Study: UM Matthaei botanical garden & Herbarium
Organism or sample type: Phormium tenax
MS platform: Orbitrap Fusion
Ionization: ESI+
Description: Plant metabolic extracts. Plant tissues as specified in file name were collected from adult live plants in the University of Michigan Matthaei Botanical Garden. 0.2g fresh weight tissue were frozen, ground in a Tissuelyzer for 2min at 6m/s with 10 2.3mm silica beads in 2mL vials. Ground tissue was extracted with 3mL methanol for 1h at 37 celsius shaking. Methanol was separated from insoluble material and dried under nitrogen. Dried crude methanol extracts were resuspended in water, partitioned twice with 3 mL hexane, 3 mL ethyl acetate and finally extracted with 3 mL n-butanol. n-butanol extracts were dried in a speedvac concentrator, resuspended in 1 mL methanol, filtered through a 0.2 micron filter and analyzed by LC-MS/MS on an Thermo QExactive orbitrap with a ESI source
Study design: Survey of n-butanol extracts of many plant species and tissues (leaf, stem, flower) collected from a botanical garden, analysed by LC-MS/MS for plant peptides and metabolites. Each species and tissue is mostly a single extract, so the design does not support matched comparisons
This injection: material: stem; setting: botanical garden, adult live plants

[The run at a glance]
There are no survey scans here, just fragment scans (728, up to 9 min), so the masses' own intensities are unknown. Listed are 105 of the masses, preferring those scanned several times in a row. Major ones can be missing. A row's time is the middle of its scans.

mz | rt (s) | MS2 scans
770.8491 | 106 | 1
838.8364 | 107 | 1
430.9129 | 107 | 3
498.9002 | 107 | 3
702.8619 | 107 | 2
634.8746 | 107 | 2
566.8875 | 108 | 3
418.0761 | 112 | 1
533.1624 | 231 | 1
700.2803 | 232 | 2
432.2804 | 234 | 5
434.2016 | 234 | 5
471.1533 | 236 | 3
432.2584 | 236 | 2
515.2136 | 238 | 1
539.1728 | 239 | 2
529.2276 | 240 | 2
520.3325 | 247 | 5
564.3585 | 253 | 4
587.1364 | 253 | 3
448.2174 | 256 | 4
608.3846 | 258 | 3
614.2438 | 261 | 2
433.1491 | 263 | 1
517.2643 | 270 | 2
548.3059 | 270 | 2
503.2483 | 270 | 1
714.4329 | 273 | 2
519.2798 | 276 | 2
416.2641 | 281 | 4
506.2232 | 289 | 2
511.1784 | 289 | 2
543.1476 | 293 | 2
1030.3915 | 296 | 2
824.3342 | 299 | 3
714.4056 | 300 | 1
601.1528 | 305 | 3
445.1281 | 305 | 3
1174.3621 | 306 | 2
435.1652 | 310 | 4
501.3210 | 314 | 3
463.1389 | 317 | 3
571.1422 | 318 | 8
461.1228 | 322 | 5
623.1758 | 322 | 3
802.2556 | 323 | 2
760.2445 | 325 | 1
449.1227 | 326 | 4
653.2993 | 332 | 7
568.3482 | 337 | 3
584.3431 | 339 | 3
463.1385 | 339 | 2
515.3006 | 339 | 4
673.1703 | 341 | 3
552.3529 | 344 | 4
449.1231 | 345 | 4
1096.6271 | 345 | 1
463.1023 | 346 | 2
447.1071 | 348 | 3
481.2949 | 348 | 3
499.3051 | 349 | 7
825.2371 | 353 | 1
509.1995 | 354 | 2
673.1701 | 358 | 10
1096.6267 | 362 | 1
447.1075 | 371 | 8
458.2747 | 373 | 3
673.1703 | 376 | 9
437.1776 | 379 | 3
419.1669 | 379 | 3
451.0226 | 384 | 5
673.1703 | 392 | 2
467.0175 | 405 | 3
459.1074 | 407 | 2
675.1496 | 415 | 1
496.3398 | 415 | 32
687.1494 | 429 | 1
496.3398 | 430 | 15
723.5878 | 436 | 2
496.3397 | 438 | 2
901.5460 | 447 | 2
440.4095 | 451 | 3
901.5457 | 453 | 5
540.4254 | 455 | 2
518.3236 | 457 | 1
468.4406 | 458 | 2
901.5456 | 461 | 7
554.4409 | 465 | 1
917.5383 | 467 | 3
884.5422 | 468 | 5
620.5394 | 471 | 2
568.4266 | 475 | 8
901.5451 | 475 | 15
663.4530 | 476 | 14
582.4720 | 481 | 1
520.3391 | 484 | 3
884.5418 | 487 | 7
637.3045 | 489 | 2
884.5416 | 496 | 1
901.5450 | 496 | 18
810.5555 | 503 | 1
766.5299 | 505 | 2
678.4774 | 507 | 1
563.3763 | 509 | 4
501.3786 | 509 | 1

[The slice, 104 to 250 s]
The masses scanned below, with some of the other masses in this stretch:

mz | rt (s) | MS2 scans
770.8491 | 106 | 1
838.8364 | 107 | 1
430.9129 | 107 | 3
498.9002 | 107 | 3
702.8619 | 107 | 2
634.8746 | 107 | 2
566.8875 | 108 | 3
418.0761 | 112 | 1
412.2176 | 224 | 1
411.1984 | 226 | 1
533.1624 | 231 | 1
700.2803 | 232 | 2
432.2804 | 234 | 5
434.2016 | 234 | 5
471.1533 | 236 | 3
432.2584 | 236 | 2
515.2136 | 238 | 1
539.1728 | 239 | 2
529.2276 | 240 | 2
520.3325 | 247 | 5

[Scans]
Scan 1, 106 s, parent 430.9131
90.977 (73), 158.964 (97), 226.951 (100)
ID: Reads as salt cluster ion.

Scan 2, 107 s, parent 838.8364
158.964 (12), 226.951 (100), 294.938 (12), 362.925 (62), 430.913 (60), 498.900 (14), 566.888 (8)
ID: Reads as salt cluster ion.

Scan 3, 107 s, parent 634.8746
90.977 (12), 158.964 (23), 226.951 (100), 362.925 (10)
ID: Reads as salt cluster ion.

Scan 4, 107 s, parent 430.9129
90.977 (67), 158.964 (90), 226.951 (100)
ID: Reads as salt cluster ion.

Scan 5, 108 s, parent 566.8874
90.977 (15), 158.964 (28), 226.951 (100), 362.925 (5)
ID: Reads as salt cluster ion.

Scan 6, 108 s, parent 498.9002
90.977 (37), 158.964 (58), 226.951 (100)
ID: Reads as salt cluster ion.

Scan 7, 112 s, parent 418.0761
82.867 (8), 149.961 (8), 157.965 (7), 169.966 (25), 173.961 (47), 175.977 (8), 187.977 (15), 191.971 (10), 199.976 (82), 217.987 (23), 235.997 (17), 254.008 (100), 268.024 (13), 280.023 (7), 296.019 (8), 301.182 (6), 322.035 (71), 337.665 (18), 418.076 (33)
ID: Reads as iron adduct ion (FeC12H26O12+).

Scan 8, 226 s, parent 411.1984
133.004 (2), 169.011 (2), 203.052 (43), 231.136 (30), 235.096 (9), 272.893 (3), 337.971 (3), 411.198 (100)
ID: Best ion formula, uncertain: C19H32NaO8+.
Candidates for C19H32O8 [M+Na]+, with the chance of each: Rehmaionoside C, CC(=O)C=CC1(O)C(C)(C)CCCC1(C)OC1OC(CO)C(O)C(O)C1O 0.11; icariside B5, CC1=CC(=O)CC(C)(C)C1(O)CCC(C)OC1OC(CO)C(O)C(O)C1O 0.07; CC(=O)CCC1=C(C)C(OC2OC(CO)C(O)C(O)C2O)C(O)CC1(C)C 0.04; not listed 0.78
Peak assignments: 169.011 C5H6NaO5+; 203.052 C6H12NaO6+; 231.136 C13H20NaO2+; 411.198 C19H32NaO8+ precursor

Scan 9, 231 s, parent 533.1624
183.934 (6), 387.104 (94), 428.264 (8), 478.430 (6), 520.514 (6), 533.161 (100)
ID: Best ion formula, uncertain: C24H30NaO12+.
Peak assignments: 387.104 C18H20NaO8+; 533.161 C24H30NaO12+ precursor

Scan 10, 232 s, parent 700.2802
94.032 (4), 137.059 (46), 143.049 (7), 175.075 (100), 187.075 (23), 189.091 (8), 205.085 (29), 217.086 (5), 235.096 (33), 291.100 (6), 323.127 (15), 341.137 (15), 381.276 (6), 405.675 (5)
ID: C32H42O16, seen as [M+NH4]+. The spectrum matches Pinoresinol diglucoside, COc1cc(C2OCC3C(c4ccc(OC5OC(CO)C(O)C(O)C5O)c(OC)c4)OCC23)ccc1OC1OC(CO)C(O)C(O)C1O (MSI level 2). No standard was run, so an isomer is possible.
Peak assignments: 137.059 C8H9O2+; 143.049 C10H7O+; 175.075 C11H11O2+; 187.075 C12H11O2+; 189.091 C12H13O2+; 205.085 C12H13O3+; 217.086 C13H13O3+; 235.096 C13H15O4+; 323.127 C20H19O4+; 341.137 C20H21O5+

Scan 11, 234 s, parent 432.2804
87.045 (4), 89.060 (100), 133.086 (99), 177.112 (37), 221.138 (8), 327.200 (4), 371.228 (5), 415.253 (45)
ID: [M+NH4]+ of C18H38O10, probably Nonaethylene glycol, OCCOCCOCCOCCOCCOCCOCCOCCOCCO.
Candidates for C18H38O10 [M+NH4]+, with the chance of each: Nonaethylene glycol, OCCOCCOCCOCCOCCOCCOCCOCCOCCO 0.88; not listed 0.12
Peak assignments: 87.045 C4H7O2+; 89.060 C4H9O2+ from *CCOCCO; 133.086 C6H13O3+ from *CCOCCOCCO; 177.112 C8H17O4+ from *CCOCCOCCOCCO; 221.138 C10H21O5+ from *CCOCCOCCOCCOCCO; 327.200 C14H31O8+ from *OCCOCCOCCOCCOCCOCCOCCO; 371.228 C16H35O9+ from *OCCOCCOCCOCCOCCOCCOCCOCCO; 415.253 C18H39O10+ loss of NH3

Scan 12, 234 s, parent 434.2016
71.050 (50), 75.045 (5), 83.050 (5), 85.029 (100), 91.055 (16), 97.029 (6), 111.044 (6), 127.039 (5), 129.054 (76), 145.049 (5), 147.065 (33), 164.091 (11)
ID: Ion C19H32NO10+, likely [M+NH4]+ of C19H28O10; structure open.
Candidates for C19H28O10 [M+NH4]+, with the chance of each: hydrangeifolin I, CC1OC(OCC2OC(OCc3ccccc3)C(O)C(O)C2O)C(O)C(O)C1O 0.15; CC1OC(OC2C(OCc3ccccc3)OC(CO)C(O)C2O)C(O)C(O)C1O 0.12; not listed 0.73
Peak assignments: 71.050 C4H7O+; 75.045 C3H7O2+; 83.050 C5H7O+; 85.029 C4H5O2+; 91.055 C7H7+; 97.029 C5H5O2+; 111.044 C6H7O2+; 127.039 C6H7O3+; 129.054 C6H9O3+; 145.049 C6H9O4+; 147.065 C6H11O4+; 164.091 C6H14NO4+

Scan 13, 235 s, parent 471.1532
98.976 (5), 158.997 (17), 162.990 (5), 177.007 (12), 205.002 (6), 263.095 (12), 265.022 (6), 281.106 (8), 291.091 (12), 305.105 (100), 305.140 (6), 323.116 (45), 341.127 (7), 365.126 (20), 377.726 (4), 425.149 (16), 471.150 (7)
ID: Reads as iron adduct ion (FeC18H31N4O7+).

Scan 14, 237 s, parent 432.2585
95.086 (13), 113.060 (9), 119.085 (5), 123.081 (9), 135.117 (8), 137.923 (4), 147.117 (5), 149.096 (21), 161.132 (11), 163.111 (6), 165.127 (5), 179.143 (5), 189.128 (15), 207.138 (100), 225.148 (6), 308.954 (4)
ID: Ion C21H38NO8+, likely [M+NH4]+ of C21H34O8; structure open.
Peak assignments: 95.086 C7H11+; 113.060 C6H9O2+; 119.085 C9H11+; 123.081 C8H11O+; 135.117 C10H15+; 147.117 C11H15+; 149.096 C10H13O+; 161.132 C12H17+; 163.111 C11H15O+; 165.127 C11H17O+; 179.143 C12H19O+; 189.128 C13H17O+; 207.138 C13H19O2+; 225.148 C13H21O3+

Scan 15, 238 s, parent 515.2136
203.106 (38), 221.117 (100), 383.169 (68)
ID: Best ion formula, uncertain: C24H35O12+.
Candidates for C24H34O12 [M+H]+, with the chance of each: C=C(C)C(O)Cc1cc(C(C)=O)ccc1OC1OC(CO)C(O)C(OC2OCC(O)C(O)C2O)C1O 0.06; CC(=O)c1ccc2c(c1)CC(C(C)COC1OC(COC3OCC(O)(CO)C3O)C(O)C(O)C1O)O2 (in silico) 0.04; not listed 0.90
Peak assignments: 203.106 C13H15O2+; 221.117 C13H17O3+; 383.169 C19H27O8+

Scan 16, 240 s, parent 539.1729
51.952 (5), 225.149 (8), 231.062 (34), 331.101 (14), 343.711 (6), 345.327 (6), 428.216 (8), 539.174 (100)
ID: Best ion formula, uncertain: C23H32NaO13+.
Candidates for C23H32O13 [M+Na]+, with the chance of each: C=CC(=O)c1c(OC)cc(OC2OC(COC3OC(C)C(O)C(O)C3O)C(O)C(O)C2O)cc1OC 0.11; not listed 0.89
Peak assignments: 225.149 C13H21O3+; 231.062 C11H12NaO4+; 331.101 C12H20NaO9+; 539.174 C23H32NaO13+ precursor

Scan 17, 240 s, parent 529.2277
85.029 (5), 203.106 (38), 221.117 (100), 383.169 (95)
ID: Ion C25H37O12+, likely [M+H]+ of C25H36O12; structure open.
Peak assignments: 85.029 C4H5O2+; 203.106 C13H15O2+; 221.117 C13H17O3+; 383.169 C19H27O8+

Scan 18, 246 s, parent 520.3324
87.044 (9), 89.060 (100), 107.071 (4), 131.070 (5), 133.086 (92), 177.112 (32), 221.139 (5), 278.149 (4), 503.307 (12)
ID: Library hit: undecaethylene glycol; C22H46O12; [M+NH4]+; OCCOCCOCCOCCOCCOCCOCCOCCOCCOCCOCCO.
Peak assignments: 87.044 C4H7O2+; 89.060 C4H9O2+ from *CCOCCO; 131.070 C6H11O3+; 133.086 C6H13O3+ from *CCOCCOCCO; 177.112 C8H17O4+ from *CCOCCOCCOCCO; 221.139 C10H21O5+ from *CCOCCOCCOCCOCCO; 503.307 C22H47O12+ loss of NH3

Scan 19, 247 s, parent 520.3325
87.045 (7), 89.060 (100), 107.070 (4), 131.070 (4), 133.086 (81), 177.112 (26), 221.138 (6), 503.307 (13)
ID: Putatively undecaethylene glycol (C22H46O12, [M+NH4]+): OCCOCCOCCOCCOCCOCCOCCOCCOCCOCCOCCO.
Peak assignments: 87.045 C4H7O2+; 89.060 C4H9O2+ from *CCOCCO; 131.070 C6H11O3+; 133.086 C6H13O3+ from *CCOCCOCCO; 177.112 C8H17O4+ from *CCOCCOCCOCCO; 221.138 C10H21O5+ from *CCOCCOCCOCCOCCO; 503.307 C22H47O12+ loss of NH3

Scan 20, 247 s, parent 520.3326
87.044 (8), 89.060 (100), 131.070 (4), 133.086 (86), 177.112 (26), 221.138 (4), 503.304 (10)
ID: [M+NH4]+ of undecaethylene glycol (C22H46O12); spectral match. OCCOCCOCCOCCOCCOCCOCCOCCOCCOCCOCCO.
Peak assignments: 87.044 C4H7O2+; 89.060 C4H9O2+ from *CCOCCO; 131.070 C6H11O3+; 133.086 C6H13O3+ from *CCOCCOCCO; 177.112 C8H17O4+ from *CCOCCOCCOCCO; 221.138 C10H21O5+ from *CCOCCOCCOCCOCCO; 503.304 C22H47O12+ loss of NH3

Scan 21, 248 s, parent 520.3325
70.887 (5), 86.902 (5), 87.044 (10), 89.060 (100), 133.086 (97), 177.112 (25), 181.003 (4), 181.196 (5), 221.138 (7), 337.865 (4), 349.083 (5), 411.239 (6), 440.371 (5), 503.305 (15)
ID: Tentative: undecaethylene glycol (C22H46O12, [M+NH4]+), OCCOCCOCCOCCOCCOCCOCCOCCOCCOCCOCCO, or a close isomer.
Peak assignments: 87.044 C4H7O2+; 89.060 C4H9O2+; 133.086 C6H13O3+; 177.112 C8H17O4+; 221.138 C10H21O5+; 503.305 C22H47O12+ loss of NH3

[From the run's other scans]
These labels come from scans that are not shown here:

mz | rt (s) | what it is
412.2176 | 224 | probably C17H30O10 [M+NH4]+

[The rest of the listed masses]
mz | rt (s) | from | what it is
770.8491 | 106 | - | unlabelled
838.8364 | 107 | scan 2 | probably a salt cluster ion
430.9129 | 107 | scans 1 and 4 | probably a salt cluster ion
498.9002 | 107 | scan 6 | probably a salt cluster ion
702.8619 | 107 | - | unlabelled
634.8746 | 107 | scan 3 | probably a salt cluster ion
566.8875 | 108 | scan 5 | probably a salt cluster ion
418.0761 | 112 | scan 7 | probably an iron adduct ion
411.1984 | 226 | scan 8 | tentatively C19H32NaO8+
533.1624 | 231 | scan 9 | tentatively C24H30NaO12+
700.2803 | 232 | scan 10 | putatively Pinoresinol diglucoside or an isomer, C32H42O16 [M+NH4]+
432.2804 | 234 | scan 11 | likely Nonaethylene glycol, C18H38O10 [M+NH4]+, usually a lab contaminant
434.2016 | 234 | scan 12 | probably C19H28O10 [M+NH4]+
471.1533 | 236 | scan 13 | probably an iron adduct ion
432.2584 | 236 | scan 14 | probably C21H34O8 [M+NH4]+
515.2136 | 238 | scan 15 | tentatively C24H35O12+
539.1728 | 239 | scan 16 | tentatively C23H32NaO13+
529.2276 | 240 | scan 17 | probably C25H36O12 [M+H]+
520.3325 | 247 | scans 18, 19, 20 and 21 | putatively undecaethylene glycol, C22H46O12 [M+NH4]+, usually a lab contaminant